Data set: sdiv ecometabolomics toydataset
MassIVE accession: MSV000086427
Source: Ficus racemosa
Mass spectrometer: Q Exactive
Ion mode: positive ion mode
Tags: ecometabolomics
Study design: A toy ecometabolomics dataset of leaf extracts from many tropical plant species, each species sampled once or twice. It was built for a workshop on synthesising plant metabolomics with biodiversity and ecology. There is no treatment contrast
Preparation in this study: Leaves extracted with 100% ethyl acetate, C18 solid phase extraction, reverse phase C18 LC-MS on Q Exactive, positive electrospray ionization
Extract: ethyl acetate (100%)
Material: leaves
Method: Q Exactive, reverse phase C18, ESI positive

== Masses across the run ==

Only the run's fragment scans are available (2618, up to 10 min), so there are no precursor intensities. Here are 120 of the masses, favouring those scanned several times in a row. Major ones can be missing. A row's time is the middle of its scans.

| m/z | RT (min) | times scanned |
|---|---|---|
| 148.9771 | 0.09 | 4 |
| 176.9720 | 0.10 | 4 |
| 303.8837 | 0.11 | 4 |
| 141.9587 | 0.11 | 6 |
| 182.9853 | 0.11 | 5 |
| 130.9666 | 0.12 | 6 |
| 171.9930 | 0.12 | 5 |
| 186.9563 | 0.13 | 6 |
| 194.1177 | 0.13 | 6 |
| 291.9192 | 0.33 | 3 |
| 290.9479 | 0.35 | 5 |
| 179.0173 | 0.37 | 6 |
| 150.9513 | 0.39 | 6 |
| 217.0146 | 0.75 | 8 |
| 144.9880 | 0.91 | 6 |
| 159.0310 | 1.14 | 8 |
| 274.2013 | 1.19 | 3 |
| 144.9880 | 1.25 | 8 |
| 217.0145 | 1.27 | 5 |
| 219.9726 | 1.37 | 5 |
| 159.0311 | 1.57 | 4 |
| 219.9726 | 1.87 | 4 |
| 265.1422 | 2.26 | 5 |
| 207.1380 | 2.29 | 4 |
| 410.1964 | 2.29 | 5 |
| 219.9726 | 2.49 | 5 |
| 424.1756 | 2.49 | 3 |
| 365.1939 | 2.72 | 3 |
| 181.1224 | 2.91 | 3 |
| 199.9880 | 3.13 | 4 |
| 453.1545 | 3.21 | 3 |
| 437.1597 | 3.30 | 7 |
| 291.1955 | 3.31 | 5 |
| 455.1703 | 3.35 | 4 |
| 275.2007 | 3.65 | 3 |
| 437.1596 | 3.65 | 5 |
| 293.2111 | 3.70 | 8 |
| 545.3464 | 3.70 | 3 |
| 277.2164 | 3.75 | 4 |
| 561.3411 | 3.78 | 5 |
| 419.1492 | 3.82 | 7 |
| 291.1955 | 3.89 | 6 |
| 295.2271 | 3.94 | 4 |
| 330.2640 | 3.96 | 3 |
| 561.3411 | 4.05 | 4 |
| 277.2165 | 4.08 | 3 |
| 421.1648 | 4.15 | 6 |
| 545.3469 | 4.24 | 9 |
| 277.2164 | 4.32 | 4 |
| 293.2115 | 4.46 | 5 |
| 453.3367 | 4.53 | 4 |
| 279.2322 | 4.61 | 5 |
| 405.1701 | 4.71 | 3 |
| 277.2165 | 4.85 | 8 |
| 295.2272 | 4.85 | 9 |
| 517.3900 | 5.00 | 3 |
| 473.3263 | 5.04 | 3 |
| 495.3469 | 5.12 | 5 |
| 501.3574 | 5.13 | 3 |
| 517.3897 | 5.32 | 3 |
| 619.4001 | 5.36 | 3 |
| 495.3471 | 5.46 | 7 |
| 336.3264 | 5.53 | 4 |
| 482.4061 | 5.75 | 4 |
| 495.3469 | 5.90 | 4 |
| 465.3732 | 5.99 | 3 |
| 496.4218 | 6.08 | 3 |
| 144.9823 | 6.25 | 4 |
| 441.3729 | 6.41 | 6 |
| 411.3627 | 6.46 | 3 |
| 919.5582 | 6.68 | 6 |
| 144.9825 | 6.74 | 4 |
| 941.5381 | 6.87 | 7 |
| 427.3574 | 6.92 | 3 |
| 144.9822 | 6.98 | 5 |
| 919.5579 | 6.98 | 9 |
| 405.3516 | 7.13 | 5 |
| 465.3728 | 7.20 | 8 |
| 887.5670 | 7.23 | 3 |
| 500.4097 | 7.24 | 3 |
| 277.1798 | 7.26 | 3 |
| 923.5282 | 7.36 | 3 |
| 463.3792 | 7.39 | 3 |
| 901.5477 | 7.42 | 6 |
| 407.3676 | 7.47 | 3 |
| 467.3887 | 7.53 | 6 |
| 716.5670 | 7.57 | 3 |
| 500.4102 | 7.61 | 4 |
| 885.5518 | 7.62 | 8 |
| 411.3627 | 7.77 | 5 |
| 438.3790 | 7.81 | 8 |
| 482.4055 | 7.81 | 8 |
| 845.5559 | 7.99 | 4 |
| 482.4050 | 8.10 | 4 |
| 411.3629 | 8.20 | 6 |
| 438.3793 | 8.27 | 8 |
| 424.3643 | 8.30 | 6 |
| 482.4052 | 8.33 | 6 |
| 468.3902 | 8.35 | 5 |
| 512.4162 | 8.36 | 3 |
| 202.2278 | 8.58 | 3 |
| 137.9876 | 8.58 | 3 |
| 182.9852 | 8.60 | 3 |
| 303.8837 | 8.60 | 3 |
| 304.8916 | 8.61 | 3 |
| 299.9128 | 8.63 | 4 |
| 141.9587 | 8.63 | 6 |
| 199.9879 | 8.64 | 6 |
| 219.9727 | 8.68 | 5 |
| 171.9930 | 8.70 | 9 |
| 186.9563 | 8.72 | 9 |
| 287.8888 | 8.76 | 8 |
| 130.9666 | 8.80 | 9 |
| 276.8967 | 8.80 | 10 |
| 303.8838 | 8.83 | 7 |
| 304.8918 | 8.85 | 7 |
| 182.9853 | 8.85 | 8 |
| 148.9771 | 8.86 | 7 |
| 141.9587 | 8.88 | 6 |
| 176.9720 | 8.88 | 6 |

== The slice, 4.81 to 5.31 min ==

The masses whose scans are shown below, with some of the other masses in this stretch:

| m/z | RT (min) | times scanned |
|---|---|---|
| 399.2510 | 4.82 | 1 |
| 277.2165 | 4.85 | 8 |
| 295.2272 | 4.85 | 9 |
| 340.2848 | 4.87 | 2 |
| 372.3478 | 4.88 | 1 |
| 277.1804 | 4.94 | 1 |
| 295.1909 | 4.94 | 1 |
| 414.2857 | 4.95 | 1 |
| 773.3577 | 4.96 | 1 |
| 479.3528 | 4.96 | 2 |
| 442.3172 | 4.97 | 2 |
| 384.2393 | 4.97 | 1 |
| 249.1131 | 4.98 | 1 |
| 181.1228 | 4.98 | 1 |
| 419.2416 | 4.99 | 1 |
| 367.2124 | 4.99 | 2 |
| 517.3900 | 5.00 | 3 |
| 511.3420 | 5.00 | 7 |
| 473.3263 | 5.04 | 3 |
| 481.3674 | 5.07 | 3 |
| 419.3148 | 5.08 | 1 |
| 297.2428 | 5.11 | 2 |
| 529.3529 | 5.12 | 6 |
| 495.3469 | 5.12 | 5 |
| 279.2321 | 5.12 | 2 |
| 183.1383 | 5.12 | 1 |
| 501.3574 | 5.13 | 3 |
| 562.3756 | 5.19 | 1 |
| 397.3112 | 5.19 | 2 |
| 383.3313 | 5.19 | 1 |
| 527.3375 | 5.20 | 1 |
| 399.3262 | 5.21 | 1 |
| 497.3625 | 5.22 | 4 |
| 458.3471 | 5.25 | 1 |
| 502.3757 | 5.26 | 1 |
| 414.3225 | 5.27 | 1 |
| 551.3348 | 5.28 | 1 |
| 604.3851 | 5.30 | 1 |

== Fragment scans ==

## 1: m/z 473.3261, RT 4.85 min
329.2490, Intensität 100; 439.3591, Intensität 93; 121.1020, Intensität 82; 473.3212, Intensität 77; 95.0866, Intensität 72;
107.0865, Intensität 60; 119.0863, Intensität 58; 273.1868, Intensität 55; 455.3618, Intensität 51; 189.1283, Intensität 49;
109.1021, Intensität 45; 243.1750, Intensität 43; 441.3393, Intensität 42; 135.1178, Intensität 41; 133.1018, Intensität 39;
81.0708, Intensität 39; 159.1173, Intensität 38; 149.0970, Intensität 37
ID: Best ion formula, uncertain: C29H45O5+. Confidence 0.81.
Peak formulas, by exact mass:
  m/z 329.2490 C22H33O2+
  m/z 273.1868 C18H25O2+
  m/z 243.1750 C17H23O+
  m/z 189.1283 C13H17O+
  m/z 159.1173 C12H15+
  m/z 149.0970 C10H13O+
  m/z 135.1178 C10H15+
  m/z 119.0863 C9H11+
  m/z 109.1021 C8H13+
  m/z 107.0865 C8H11+
  m/z 95.0866 C7H11+
  m/z 81.0708 C6H9+

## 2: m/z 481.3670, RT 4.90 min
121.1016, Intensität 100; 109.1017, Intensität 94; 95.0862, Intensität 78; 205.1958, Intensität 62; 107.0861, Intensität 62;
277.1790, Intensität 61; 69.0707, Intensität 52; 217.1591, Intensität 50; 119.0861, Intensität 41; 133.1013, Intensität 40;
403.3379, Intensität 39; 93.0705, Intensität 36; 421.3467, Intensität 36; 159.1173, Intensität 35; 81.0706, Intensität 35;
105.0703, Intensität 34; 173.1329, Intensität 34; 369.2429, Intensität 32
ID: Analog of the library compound (C=C(C)C1CCC2(COC(C)=O)CCC3(C)C(CCC4C5(C)CCC(=O)C(C)(C)C5CCC43C)C12); mass difference -2.0157, -H2. Ion C32H49O3+, neutral C32H48O3. The scaffold is a hypothesis.
Peak formulas, by exact mass:
  m/z 403.3379 C30H43+ loss of C2H6O3
  m/z 173.1329 C13H17+
  m/z 159.1173 C12H15+
  m/z 119.0861 C9H11+
  m/z 109.1017 C8H13+
  m/z 107.0861 C8H11+
  m/z 105.0703 C8H9+
  m/z 95.0862 C7H11+
  m/z 93.0705 C7H9+
  m/z 81.0706 C6H9+
  m/z 69.0707 C5H9+

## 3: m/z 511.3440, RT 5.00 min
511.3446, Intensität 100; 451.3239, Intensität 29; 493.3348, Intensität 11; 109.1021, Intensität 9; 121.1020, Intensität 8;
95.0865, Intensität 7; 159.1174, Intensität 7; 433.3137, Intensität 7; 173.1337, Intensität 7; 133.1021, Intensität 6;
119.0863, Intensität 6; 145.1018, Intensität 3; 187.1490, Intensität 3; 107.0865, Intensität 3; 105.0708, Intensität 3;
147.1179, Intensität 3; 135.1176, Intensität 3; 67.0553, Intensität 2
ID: The ion is C32H47O5+. Confidence 1.00.
Peak formulas, by exact mass:
  m/z 511.3446 C32H47O5+ (precursor)
  m/z 493.3348 C32H45O4+ loss of H2O
  m/z 451.3239 C30H43O3+ loss of C2H4O2
  m/z 187.1490 C14H19+
  m/z 173.1337 C13H17+
  m/z 159.1174 C12H15+
  m/z 147.1179 C11H15+
  m/z 145.1018 C11H13+
  m/z 135.1176 C10H15+
  m/z 119.0863 C9H11+
  m/z 109.1021 C8H13+
  m/z 107.0865 C8H11+
  m/z 105.0708 C8H9+
  m/z 95.0865 C7H11+
  m/z 67.0553 C5H7+

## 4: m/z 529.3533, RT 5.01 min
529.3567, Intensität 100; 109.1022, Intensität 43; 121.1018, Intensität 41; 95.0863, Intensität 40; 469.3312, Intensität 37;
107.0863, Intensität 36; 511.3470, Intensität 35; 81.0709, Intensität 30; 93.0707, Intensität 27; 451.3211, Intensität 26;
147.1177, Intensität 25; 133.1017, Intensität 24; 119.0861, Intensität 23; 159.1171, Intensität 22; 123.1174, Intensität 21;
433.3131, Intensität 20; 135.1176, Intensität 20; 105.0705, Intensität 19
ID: The ion is C32H49O6+. Confidence 1.00.
Peak formulas, by exact mass:
  m/z 529.3567 C32H49O6+ (precursor)
  m/z 433.3131 C30H41O2+
  m/z 159.1171 C12H15+
  m/z 147.1177 C11H15+
  m/z 135.1176 C10H15+
  m/z 123.1174 C9H15+
  m/z 119.0861 C9H11+
  m/z 109.1022 C8H13+
  m/z 107.0863 C8H11+
  m/z 105.0705 C8H9+
  m/z 95.0863 C7H11+
  m/z 93.0707 C7H9+
  m/z 81.0709 C6H9+

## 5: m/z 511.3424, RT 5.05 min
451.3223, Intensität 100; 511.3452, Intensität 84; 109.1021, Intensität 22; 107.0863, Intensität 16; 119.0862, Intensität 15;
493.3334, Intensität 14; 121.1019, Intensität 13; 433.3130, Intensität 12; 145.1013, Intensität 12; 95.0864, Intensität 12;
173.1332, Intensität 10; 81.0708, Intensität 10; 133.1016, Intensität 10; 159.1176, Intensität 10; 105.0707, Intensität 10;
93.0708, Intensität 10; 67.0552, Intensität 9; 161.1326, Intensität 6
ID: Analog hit: Alisol C monoacetate | CC(=O)OC(CC(C)C1=C2CC(O)C3C4(C)CCC(=O)C(C)(C)C4CCC3(C)C2(C)CC1=O)C1OC1(C)C | [M+H]+ | delta -18.0106 | -H2O. That gives C32H47O5+. The scaffold is a hypothesis.
Peak formulas, by exact mass:
  m/z 511.3452 C32H47O5+ (precursor)
  m/z 493.3334 C32H45O4+ loss of H2O
  m/z 451.3223 C30H43O3+ loss of C2H4O2
  m/z 433.3130 C30H41O2+ loss of C2H6O3
  m/z 173.1332 C13H17+
  m/z 159.1176 C12H15+
  m/z 145.1013 C11H13+
  m/z 119.0862 C9H11+
  m/z 109.1021 C8H13+
  m/z 107.0863 C8H11+
  m/z 105.0707 C8H9+
  m/z 95.0864 C7H11+
  m/z 93.0708 C7H9+
  m/z 81.0708 C6H9+
  m/z 67.0552 C5H7+

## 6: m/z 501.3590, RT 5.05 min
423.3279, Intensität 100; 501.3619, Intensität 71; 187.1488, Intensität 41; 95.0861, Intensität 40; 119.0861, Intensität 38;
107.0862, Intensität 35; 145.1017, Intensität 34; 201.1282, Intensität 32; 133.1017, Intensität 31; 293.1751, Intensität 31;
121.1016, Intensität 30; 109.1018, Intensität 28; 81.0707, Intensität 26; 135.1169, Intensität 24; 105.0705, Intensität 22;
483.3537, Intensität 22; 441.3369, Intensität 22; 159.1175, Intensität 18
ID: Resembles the [M+H]+ spectrum of 2a-Acetoxy-3,22-stictandione (CC(=O)OC1CC2(C)C(CCC3(C)C2CCC2C4(C)CCC(C)(C)C(=O)C4CCC23C)C(C)(C)C1=O, m/z 499.3782); the precursor differs by +O -CH2. Ion C31H49O5+, neutral C31H48O5. The formula is firmer than the structure.
Peak formulas, by exact mass:
  m/z 501.3619 C31H49O5+ (precursor)
  m/z 441.3369 C29H45O3+ loss of C2H4O2
  m/z 423.3279 C29H43O2+ loss of C2H6O3
  m/z 201.1282 C14H17O+
  m/z 187.1488 C14H19+
  m/z 159.1175 C12H15+
  m/z 145.1017 C11H13+
  m/z 135.1169 C10H15+
  m/z 119.0861 C9H11+
  m/z 109.1018 C8H13+
  m/z 107.0862 C8H11+
  m/z 105.0705 C8H9+
  m/z 95.0861 C7H11+
  m/z 81.0707 C6H9+

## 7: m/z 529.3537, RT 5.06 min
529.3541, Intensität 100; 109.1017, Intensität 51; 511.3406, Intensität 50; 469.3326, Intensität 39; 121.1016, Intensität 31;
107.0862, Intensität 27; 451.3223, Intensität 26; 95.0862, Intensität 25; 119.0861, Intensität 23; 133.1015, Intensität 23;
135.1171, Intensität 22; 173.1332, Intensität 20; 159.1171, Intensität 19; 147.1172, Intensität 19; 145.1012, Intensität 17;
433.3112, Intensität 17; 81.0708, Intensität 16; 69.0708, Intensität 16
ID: The ion is C32H49O6+. Confidence 1.00.
Peak formulas, by exact mass:
  m/z 529.3541 C32H49O6+ (precursor)
  m/z 469.3326 C30H45O4+ loss of C2H4O2
  m/z 451.3223 C30H43O3+ loss of C2H6O3
  m/z 433.3112 C30H41O2+
  m/z 173.1332 C13H17+
  m/z 159.1171 C12H15+
  m/z 147.1172 C11H15+
  m/z 145.1012 C11H13+
  m/z 135.1171 C10H15+
  m/z 119.0861 C9H11+
  m/z 109.1017 C8H13+
  m/z 107.0862 C8H11+
  m/z 95.0862 C7H11+
  m/z 81.0708 C6H9+
  m/z 69.0708 C5H9+

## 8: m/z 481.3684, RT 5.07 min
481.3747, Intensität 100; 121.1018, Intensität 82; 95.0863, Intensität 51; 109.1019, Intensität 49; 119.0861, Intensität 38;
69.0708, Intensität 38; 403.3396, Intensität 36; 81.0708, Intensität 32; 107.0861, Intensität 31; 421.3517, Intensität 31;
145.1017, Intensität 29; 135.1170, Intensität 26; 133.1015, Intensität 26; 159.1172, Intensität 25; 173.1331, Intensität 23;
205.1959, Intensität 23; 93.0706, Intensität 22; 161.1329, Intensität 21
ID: Level 3: related to the [M+H]+ ion of 3beta-Acetoxyfern-9(11)-ene-12-one, CC(=O)OC1CCC2(C)C3=CC(=O)C4(C)C5CCC(C(C)C)C5(C)CCC4(C)C3CCC2C1(C)C, with -H2 (-2.0157 Da). Likely C32H48O3, observed as [M+H]+. The formula is firmer than the structure.
Peak formulas, by exact mass:
  m/z 481.3747 C32H49O3+ (precursor)
  m/z 173.1331 C13H17+
  m/z 161.1329 C12H17+
  m/z 159.1172 C12H15+
  m/z 145.1017 C11H13+
  m/z 135.1170 C10H15+
  m/z 119.0861 C9H11+
  m/z 109.1019 C8H13+
  m/z 107.0861 C8H11+
  m/z 95.0863 C7H11+
  m/z 93.0706 C7H9+
  m/z 81.0708 C6H9+
  m/z 69.0708 C5H9+

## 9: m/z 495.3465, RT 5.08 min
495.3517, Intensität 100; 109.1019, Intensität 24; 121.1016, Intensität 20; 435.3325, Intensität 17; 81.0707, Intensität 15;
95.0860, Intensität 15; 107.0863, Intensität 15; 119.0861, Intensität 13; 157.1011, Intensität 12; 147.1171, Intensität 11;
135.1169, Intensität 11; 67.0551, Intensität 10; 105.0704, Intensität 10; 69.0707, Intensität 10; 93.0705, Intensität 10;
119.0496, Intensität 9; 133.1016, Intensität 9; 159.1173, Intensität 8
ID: The ion is C32H47O4+. Confidence 1.00.
Peak formulas, by exact mass:
  m/z 495.3517 C32H47O4+ (precursor)
  m/z 159.1173 C12H15+
  m/z 157.1011 C12H13+
  m/z 147.1171 C11H15+
  m/z 135.1169 C10H15+
  m/z 119.0861 C9H11+
  m/z 119.0496 C8H7O+
  m/z 109.1019 C8H13+
  m/z 107.0863 C8H11+
  m/z 105.0704 C8H9+
  m/z 95.0860 C7H11+
  m/z 93.0705 C7H9+
  m/z 81.0707 C6H9+
  m/z 69.0707 C5H9+
  m/z 67.0551 C5H7+

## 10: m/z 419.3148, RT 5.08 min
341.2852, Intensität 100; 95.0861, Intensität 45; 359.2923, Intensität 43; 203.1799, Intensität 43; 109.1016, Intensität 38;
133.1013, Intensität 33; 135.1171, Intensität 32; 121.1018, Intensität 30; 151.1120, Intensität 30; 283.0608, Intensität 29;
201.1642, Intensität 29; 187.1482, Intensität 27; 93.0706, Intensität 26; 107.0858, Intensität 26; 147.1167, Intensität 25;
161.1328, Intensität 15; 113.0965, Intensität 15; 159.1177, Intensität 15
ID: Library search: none. Formula: undetermined. Low-mass fragments fit 161.1328 C12H17+, 159.1177 C12H15+, 151.1120 C10H15O+, 135.1171 C10H15+, 113.0965 C7H13O+, 109.1016 C8H13+, 107.0858 C8H11+, 95.0861 C7H11+, 93.0706 C7H9+.

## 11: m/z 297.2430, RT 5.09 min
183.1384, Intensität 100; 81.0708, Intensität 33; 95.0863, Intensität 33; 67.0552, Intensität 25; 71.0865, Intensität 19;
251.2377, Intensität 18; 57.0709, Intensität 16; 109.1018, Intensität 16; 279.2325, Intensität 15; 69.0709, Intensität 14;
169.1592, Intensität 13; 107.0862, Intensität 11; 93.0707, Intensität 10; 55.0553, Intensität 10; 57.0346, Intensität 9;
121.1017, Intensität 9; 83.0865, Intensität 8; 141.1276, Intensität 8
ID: The ion is C18H33O3+. Confidence 1.00.
Peak formulas, by exact mass:
  m/z 279.2325 C18H31O2+ loss of H2O
  m/z 251.2377 C17H31O+ loss of CH2O2
  m/z 183.1384 C11H19O2+
  m/z 169.1592 C11H21O+
  m/z 141.1276 C9H17O+
  m/z 109.1018 C8H13+
  m/z 107.0862 C8H11+
  m/z 95.0863 C7H11+
  m/z 93.0707 C7H9+
  m/z 83.0865 C6H11+
  m/z 81.0708 C6H9+
  m/z 71.0865 C5H11+
  m/z 69.0709 C5H9+
  m/z 67.0552 C5H7+
  m/z 57.0709 C4H9+
  m/z 57.0346 C3H5O+
  m/z 55.0553 C4H7+

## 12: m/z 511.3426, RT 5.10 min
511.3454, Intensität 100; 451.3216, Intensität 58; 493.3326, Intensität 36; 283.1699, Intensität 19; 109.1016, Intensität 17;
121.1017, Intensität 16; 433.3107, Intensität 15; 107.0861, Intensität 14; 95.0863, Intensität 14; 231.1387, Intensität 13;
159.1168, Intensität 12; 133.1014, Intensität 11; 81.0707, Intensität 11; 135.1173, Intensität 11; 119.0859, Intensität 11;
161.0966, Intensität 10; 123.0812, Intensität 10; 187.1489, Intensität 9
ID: Best ion formula, uncertain: C32H47O5+. Confidence 0.90.
Peak formulas, by exact mass:
  m/z 511.3454 C32H47O5+ (precursor)
  m/z 493.3326 C32H45O4+ loss of H2O
  m/z 451.3216 C30H43O3+ loss of C2H4O2
  m/z 433.3107 C30H41O2+ loss of C2H6O3
  m/z 283.1699 C19H23O2+
  m/z 231.1387 C15H19O2+
  m/z 187.1489 C14H19+
  m/z 161.0966 C11H13O+
  m/z 159.1168 C12H15+
  m/z 135.1173 C10H15+
  m/z 123.0812 C8H11O+
  m/z 119.0859 C9H11+
  m/z 109.1016 C8H13+
  m/z 107.0861 C8H11+
  m/z 95.0863 C7H11+
  m/z 81.0707 C6H9+

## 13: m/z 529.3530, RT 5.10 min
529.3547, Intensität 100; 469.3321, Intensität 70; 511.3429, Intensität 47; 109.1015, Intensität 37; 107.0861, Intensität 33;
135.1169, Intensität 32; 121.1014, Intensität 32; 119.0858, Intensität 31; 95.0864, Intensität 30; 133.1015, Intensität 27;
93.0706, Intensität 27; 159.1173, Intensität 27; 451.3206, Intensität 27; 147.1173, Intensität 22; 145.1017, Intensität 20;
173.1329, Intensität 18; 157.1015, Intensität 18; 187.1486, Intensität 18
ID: The ion is C32H49O6+. Confidence 1.00.
Peak formulas, by exact mass:
  m/z 529.3547 C32H49O6+ (precursor)
  m/z 511.3429 C32H47O5+ loss of H2O
  m/z 469.3321 C30H45O4+ loss of C2H4O2
  m/z 187.1486 C14H19+
  m/z 173.1329 C13H17+
  m/z 159.1173 C12H15+
  m/z 157.1015 C12H13+
  m/z 147.1173 C11H15+
  m/z 145.1017 C11H13+
  m/z 135.1169 C10H15+
  m/z 119.0858 C9H11+
  m/z 109.1015 C8H13+
  m/z 107.0861 C8H11+
  m/z 95.0864 C7H11+
  m/z 93.0706 C7H9+

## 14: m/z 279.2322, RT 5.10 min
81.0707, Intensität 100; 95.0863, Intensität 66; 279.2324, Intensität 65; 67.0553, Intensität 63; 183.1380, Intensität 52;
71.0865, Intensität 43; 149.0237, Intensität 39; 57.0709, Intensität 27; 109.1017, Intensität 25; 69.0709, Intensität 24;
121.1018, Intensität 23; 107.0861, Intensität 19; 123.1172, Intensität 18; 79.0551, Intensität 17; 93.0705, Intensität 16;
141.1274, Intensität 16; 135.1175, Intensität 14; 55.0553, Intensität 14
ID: The ion is C18H31O2+. Confidence 1.00.
Peak formulas, by exact mass:
  m/z 279.2324 C18H31O2+ (precursor)
  m/z 183.1380 C11H19O2+ loss of C7H12
  m/z 141.1274 C9H17O+
  m/z 135.1175 C10H15+
  m/z 123.1172 C9H15+
  m/z 109.1017 C8H13+
  m/z 107.0861 C8H11+
  m/z 95.0863 C7H11+
  m/z 93.0705 C7H9+
  m/z 81.0707 C6H9+
  m/z 79.0551 C6H7+
  m/z 71.0865 C5H11+
  m/z 69.0709 C5H9+
  m/z 67.0553 C5H7+
  m/z 57.0709 C4H9+
  m/z 55.0553 C4H7+

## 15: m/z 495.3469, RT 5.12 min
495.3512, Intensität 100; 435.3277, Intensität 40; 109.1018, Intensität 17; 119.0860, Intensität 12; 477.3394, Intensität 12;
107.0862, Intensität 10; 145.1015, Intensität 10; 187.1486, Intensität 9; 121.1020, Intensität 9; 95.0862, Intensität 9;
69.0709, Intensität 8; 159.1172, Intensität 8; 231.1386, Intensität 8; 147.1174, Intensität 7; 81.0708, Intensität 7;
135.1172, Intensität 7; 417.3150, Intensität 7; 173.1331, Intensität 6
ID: The ion is C32H47O4+. Confidence 1.00.
Peak formulas, by exact mass:
  m/z 495.3512 C32H47O4+ (precursor)
  m/z 477.3394 C32H45O3+ loss of H2O
  m/z 435.3277 C30H43O2+ loss of C2H4O2
  m/z 231.1386 C15H19O2+
  m/z 187.1486 C14H19+
  m/z 173.1331 C13H17+
  m/z 159.1172 C12H15+
  m/z 147.1174 C11H15+
  m/z 145.1015 C11H13+
  m/z 135.1172 C10H15+
  m/z 119.0860 C9H11+
  m/z 109.1018 C8H13+
  m/z 107.0862 C8H11+
  m/z 95.0862 C7H11+
  m/z 81.0708 C6H9+
  m/z 69.0709 C5H9+

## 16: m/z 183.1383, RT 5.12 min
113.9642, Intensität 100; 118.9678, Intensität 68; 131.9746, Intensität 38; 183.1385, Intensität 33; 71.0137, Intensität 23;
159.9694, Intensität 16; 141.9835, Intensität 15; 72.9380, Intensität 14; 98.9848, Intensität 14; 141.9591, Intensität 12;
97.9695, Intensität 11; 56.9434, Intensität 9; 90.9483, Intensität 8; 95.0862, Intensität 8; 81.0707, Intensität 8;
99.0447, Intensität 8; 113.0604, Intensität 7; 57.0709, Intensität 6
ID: C11H19O2+; most likely C11H18O2 as [M+H]+. No structure assigned. Much of the strong signal is not assigned to this ion.

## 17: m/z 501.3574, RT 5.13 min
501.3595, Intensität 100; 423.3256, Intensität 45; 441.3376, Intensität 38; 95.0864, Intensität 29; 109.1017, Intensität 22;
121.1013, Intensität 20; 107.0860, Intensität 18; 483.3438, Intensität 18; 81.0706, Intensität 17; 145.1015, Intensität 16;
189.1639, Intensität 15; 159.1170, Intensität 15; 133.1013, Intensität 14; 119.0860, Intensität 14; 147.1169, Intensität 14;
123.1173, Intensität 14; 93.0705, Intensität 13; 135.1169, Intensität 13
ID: The ion is C31H49O5+. Confidence 1.00.
Peak formulas, by exact mass:
  m/z 501.3595 C31H49O5+ (precursor)
  m/z 441.3376 C29H45O3+ loss of C2H4O2
  m/z 189.1639 C14H21+
  m/z 159.1170 C12H15+
  m/z 147.1169 C11H15+
  m/z 145.1015 C11H13+
  m/z 135.1169 C10H15+
  m/z 123.1173 C9H15+
  m/z 119.0860 C9H11+
  m/z 109.1017 C8H13+
  m/z 107.0860 C8H11+
  m/z 95.0864 C7H11+
  m/z 93.0705 C7H9+
  m/z 81.0706 C6H9+

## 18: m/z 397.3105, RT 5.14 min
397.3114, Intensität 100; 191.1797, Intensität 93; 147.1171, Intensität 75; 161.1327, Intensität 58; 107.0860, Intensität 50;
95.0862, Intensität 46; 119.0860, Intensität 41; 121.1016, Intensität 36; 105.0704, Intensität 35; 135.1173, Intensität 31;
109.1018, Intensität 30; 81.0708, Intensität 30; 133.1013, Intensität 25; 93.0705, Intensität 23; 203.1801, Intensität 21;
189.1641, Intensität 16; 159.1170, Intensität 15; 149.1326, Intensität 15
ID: The ion is C27H41O2+. Confidence 0.99.
Peak formulas, by exact mass:
  m/z 397.3114 C27H41O2+ (precursor)
  m/z 203.1801 C15H23+
  m/z 191.1797 C14H23+
  m/z 189.1641 C14H21+
  m/z 161.1327 C12H17+
  m/z 159.1170 C12H15+
  m/z 149.1326 C11H17+
  m/z 147.1171 C11H15+
  m/z 135.1173 C10H15+
  m/z 119.0860 C9H11+
  m/z 109.1018 C8H13+
  m/z 107.0860 C8H11+
  m/z 105.0704 C8H9+
  m/z 95.0862 C7H11+
  m/z 93.0705 C7H9+
  m/z 81.0708 C6H9+

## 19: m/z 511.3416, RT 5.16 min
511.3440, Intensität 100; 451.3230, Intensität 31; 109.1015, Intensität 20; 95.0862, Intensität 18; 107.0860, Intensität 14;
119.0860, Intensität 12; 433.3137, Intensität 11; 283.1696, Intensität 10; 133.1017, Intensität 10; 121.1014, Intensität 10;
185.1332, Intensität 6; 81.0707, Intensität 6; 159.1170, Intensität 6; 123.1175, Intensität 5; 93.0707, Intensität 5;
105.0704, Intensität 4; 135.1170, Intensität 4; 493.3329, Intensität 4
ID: The ion is C32H47O5+. Confidence 1.00.
Peak formulas, by exact mass:
  m/z 511.3440 C32H47O5+ (precursor)
  m/z 493.3329 C32H45O4+ loss of H2O
  m/z 451.3230 C30H43O3+ loss of C2H4O2
  m/z 283.1696 C19H23O2+
  m/z 185.1332 C14H17+
  m/z 159.1170 C12H15+
  m/z 135.1170 C10H15+
  m/z 123.1175 C9H15+
  m/z 119.0860 C9H11+
  m/z 109.1015 C8H13+
  m/z 107.0860 C8H11+
  m/z 105.0704 C8H9+
  m/z 95.0862 C7H11+
  m/z 93.0707 C7H9+
  m/z 81.0707 C6H9+

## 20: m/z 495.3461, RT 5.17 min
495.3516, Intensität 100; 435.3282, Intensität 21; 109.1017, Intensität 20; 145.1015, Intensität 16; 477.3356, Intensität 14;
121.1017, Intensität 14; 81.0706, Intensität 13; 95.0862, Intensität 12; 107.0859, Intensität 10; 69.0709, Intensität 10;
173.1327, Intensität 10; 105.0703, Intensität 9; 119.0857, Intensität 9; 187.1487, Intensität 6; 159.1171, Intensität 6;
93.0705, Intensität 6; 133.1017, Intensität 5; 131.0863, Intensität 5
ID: The ion is C32H47O4+. Confidence 1.00.
Peak formulas, by exact mass:
  m/z 495.3516 C32H47O4+ (precursor)
  m/z 435.3282 C30H43O2+ loss of C2H4O2
  m/z 187.1487 C14H19+
  m/z 173.1327 C13H17+
  m/z 159.1171 C12H15+
  m/z 145.1015 C11H13+
  m/z 131.0863 C10H11+
  m/z 119.0857 C9H11+
  m/z 109.1017 C8H13+
  m/z 107.0859 C8H11+
  m/z 105.0703 C8H9+
  m/z 95.0862 C7H11+
  m/z 93.0705 C7H9+
  m/z 81.0706 C6H9+
  m/z 69.0709 C5H9+

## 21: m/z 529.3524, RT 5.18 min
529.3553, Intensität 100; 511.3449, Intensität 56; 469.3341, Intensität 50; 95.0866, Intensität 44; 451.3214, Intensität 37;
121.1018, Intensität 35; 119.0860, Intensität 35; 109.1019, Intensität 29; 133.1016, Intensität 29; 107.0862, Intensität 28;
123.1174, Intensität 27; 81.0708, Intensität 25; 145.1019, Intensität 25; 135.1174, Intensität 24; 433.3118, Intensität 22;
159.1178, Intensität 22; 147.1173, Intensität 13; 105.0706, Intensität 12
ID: The ion is C32H49O6+. Confidence 1.00.
Peak formulas, by exact mass:
  m/z 529.3553 C32H49O6+ (precursor)
  m/z 511.3449 C32H47O5+ loss of H2O
  m/z 469.3341 C30H45O4+ loss of C2H4O2
  m/z 451.3214 C30H43O3+ loss of C2H6O3
  m/z 433.3118 C30H41O2+
  m/z 159.1178 C12H15+
  m/z 147.1173 C11H15+
  m/z 145.1019 C11H13+
  m/z 135.1174 C10H15+
  m/z 123.1174 C9H15+
  m/z 119.0860 C9H11+
  m/z 109.1019 C8H13+
  m/z 107.0862 C8H11+
  m/z 105.0706 C8H9+
  m/z 95.0866 C7H11+
  m/z 81.0708 C6H9+

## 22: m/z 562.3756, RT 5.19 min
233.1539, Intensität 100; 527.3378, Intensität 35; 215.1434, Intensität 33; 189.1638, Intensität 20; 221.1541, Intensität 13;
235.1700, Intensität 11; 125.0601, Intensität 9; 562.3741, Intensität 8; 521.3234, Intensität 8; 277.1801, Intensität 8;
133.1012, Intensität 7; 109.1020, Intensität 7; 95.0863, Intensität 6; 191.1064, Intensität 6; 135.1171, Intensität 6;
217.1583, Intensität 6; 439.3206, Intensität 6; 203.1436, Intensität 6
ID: C32H52NO7+; most likely C32H48O7 as [M+NH4]+. No structure assigned. Confidence 0.96.
Peak formulas, by exact mass:
  m/z 562.3741 C32H52NO7+ (precursor)
  m/z 527.3378 C32H47O6+ loss of H2O + NH3
  m/z 277.1801 C17H25O3+
  m/z 235.1700 C15H23O2+
  m/z 233.1539 C15H21O2+
  m/z 221.1541 C14H21O2+
  m/z 215.1434 C15H19O+
  m/z 203.1436 C14H19O+
  m/z 189.1638 C14H21+
  m/z 135.1171 C10H15+
  m/z 125.0601 C7H9O2+
  m/z 109.1020 C8H13+
  m/z 95.0863 C7H11+

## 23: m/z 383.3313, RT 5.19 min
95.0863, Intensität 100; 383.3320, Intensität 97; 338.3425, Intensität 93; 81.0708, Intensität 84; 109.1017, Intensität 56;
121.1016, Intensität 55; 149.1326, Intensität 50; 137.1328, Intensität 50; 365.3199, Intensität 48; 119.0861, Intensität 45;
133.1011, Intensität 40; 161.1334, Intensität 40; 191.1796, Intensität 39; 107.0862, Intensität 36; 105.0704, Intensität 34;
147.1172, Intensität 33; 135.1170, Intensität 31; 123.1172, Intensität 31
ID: The ion is C27H43O+. Confidence 0.99.
Peak formulas, by exact mass:
  m/z 383.3320 C27H43O+ (precursor)
  m/z 191.1796 C14H23+
  m/z 161.1334 C12H17+
  m/z 149.1326 C11H17+
  m/z 147.1172 C11H15+
  m/z 137.1328 C10H17+
  m/z 135.1170 C10H15+
  m/z 123.1172 C9H15+
  m/z 119.0861 C9H11+
  m/z 109.1017 C8H13+
  m/z 107.0862 C8H11+
  m/z 105.0704 C8H9+
  m/z 95.0863 C7H11+
  m/z 81.0708 C6H9+

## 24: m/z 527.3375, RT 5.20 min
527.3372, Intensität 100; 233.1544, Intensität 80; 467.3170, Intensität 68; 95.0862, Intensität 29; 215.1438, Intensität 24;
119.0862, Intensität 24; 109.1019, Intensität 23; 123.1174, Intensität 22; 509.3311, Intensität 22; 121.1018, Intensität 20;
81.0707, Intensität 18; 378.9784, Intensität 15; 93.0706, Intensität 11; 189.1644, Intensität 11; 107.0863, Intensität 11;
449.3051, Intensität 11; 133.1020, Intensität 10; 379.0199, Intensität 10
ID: C32H47O6+; most likely C32H46O6 as [M+H]+. No structure assigned. Confidence 0.91. Likely class: Prenol lipids.
Peak formulas, by exact mass:
  m/z 527.3372 C32H47O6+ (precursor)
  m/z 467.3170 C30H43O4+ loss of C2H4O2
  m/z 233.1544 C15H21O2+
  m/z 215.1438 C15H19O+
  m/z 189.1644 C14H21+
  m/z 123.1174 C9H15+
  m/z 119.0862 C9H11+
  m/z 109.1019 C8H13+
  m/z 107.0863 C8H11+
  m/z 95.0862 C7H11+
  m/z 93.0706 C7H9+
  m/z 81.0707 C6H9+

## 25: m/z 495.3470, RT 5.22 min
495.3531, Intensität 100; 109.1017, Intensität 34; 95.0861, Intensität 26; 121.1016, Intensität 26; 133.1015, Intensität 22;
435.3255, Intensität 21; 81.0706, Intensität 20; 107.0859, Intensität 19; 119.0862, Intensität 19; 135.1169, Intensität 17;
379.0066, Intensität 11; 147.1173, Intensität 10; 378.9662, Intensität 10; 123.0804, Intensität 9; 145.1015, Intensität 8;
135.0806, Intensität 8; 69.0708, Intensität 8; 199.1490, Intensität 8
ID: Level 3: related to the [M+H]+ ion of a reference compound, COC(=O)C1(C)CCC2(C)CCC3(C)C(=C2C1)CC(=O)C1C2(C)CCC(=O)C(C)(C)C2CCC13C, with +C (+12.0000 Da). Formula C32H46O4, [M+H]+. The scaffold is a hypothesis.
Peak formulas, by exact mass:
  m/z 495.3531 C32H47O4+ (precursor)
  m/z 199.1490 C15H19+
  m/z 147.1173 C11H15+
  m/z 145.1015 C11H13+
  m/z 135.1169 C10H15+
  m/z 135.0806 C9H11O+
  m/z 123.0804 C8H11O+
  m/z 119.0862 C9H11+
  m/z 109.1017 C8H13+
  m/z 107.0859 C8H11+
  m/z 95.0861 C7H11+
  m/z 81.0706 C6H9+
  m/z 69.0708 C5H9+

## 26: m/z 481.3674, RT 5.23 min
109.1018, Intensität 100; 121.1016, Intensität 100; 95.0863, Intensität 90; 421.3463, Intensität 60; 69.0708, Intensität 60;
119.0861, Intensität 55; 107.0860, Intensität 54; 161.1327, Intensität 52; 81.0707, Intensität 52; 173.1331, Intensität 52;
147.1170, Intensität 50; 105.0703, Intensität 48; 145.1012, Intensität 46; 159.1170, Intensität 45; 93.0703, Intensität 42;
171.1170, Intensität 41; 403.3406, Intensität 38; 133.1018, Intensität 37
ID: The ion is C32H49O3+. Confidence 1.00.
Peak formulas, by exact mass:
  m/z 173.1331 C13H17+
  m/z 171.1170 C13H15+
  m/z 161.1327 C12H17+
  m/z 159.1170 C12H15+
  m/z 147.1170 C11H15+
  m/z 145.1012 C11H13+
  m/z 119.0861 C9H11+
  m/z 109.1018 C8H13+
  m/z 107.0860 C8H11+
  m/z 105.0703 C8H9+
  m/z 95.0863 C7H11+
  m/z 93.0703 C7H9+
  m/z 81.0707 C6H9+
  m/z 69.0708 C5H9+

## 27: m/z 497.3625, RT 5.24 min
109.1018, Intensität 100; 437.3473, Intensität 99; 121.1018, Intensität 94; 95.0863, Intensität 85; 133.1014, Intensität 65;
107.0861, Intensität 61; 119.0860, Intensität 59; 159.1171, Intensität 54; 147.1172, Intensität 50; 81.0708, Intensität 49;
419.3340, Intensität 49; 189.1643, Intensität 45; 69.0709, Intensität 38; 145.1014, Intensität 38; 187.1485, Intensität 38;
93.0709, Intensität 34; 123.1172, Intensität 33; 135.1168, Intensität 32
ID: The ion is C32H49O4+. Confidence 1.00. Likely class: Prenol lipids.
Peak formulas, by exact mass:
  m/z 419.3340 C30H43O+ loss of C2H6O3
  m/z 189.1643 C14H21+
  m/z 187.1485 C14H19+
  m/z 159.1171 C12H15+
  m/z 147.1172 C11H15+
  m/z 145.1014 C11H13+
  m/z 135.1168 C10H15+
  m/z 123.1172 C9H15+
  m/z 119.0860 C9H11+
  m/z 109.1018 C8H13+
  m/z 107.0861 C8H11+
  m/z 95.0863 C7H11+
  m/z 93.0709 C7H9+
  m/z 81.0708 C6H9+
  m/z 69.0709 C5H9+

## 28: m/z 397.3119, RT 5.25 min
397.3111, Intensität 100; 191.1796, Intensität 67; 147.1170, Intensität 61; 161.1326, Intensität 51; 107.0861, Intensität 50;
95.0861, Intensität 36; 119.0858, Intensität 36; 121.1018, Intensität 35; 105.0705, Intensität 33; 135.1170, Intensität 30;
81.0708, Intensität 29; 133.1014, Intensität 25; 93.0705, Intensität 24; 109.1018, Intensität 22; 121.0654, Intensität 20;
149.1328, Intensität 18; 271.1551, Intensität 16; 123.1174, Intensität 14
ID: The ion is C27H41O2+. Confidence 0.99.
Peak formulas, by exact mass:
  m/z 397.3111 C27H41O2+ (precursor)
  m/z 191.1796 C14H23+
  m/z 161.1326 C12H17+
  m/z 149.1328 C11H17+
  m/z 147.1170 C11H15+
  m/z 135.1170 C10H15+
  m/z 123.1174 C9H15+
  m/z 121.0654 C8H9O+
  m/z 119.0858 C9H11+
  m/z 109.1018 C8H13+
  m/z 107.0861 C8H11+
  m/z 105.0705 C8H9+
  m/z 95.0861 C7H11+
  m/z 93.0705 C7H9+
  m/z 81.0708 C6H9+

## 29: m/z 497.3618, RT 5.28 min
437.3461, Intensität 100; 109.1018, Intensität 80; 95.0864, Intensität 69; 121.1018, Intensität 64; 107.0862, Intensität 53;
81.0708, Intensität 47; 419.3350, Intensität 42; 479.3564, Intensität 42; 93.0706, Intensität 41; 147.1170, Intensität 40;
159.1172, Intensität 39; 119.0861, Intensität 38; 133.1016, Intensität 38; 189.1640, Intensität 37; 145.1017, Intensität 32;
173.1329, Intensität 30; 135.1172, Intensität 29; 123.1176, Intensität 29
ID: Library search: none. Formula: undetermined. Low-mass fragments fit 173.1329 C13H17+, 159.1172 C12H15+, 147.1170 C11H15+, 145.1017 C11H13+, 135.1172 C10H15+, 123.1176 C9H15+, 119.0861 C9H11+, 109.1018 C8H13+, 107.0862 C8H11+, 95.0864 C7H11+, 93.0706 C7H9+.

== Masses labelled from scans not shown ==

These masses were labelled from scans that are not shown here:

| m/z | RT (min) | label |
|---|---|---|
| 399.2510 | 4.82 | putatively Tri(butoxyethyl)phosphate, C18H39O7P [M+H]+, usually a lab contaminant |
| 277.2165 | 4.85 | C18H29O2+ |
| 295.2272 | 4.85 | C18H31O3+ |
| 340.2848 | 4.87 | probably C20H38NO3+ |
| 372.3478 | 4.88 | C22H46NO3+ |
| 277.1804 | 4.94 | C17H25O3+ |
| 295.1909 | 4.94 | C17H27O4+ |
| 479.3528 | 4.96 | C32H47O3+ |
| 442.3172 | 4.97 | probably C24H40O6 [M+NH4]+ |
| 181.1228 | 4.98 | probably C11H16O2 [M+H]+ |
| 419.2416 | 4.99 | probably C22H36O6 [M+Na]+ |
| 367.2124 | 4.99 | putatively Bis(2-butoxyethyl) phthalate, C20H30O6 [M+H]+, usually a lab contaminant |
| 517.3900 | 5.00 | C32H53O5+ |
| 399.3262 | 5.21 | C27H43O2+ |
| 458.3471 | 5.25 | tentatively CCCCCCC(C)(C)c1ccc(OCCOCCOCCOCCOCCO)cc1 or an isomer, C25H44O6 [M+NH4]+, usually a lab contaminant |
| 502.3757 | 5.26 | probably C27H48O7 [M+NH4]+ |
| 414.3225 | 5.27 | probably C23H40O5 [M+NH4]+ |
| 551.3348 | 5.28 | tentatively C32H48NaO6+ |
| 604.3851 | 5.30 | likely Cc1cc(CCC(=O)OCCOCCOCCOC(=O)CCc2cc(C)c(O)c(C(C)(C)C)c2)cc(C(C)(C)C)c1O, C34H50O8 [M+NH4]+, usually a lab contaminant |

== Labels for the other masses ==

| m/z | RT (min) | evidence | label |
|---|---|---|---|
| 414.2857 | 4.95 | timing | probably [M+NH4]+ of the molecule that gives 419.2416 (C22H36O6) |
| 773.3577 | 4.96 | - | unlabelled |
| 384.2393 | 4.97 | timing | probably [M+NH4]+ of the molecule that gives 367.2124 (putatively Bis(2-butoxyethyl) phthalate), usually a lab contaminant |
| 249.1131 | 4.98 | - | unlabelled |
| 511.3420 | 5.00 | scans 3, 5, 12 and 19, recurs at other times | C32H47O5+ (perhaps background, or a peak's tail) |
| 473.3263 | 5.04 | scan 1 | tentatively C29H45O5+ |
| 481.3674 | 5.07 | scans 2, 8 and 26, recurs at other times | probably C32H48O3 [M+H]+ (perhaps background, or a peak's tail) |
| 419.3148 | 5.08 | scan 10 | unlabelled |
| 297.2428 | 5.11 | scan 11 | C18H33O3+ |
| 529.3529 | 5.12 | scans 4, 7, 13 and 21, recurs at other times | C32H49O6+ (perhaps background, or a peak's tail) |
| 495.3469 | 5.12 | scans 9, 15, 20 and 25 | probably C32H46O4 [M+H]+ |
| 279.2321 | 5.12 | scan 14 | C18H31O2+ |
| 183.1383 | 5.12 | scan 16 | probably C11H18O2 [M+H]+ (the spectrum may be mixed) |
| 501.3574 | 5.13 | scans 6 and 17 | probably C31H48O5 [M+H]+ |
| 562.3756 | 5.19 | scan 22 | probably C32H48O7 [M+NH4]+ |
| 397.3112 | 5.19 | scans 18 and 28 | C27H41O2+ |
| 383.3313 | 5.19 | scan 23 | C27H43O+ |
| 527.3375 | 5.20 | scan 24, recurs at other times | probably C32H46O6 [M+H]+ (perhaps background, or a peak's tail) |
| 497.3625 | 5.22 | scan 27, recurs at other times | C32H49O4+ (perhaps background, or a peak's tail) |

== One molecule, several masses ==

- At 4.99 min, 2 masses probably come from one molecule, C22H36O6: 419.2416 [M+Na]+ and 414.2857 [M+NH4]+.
- At 4.99 min, 2 masses probably come from one molecule, putatively Bis(2-butoxyethyl) phthalate (C20H30O6), usually a lab contaminant: 367.2124 [M+H]+ and 384.2393 [M+NH4]+.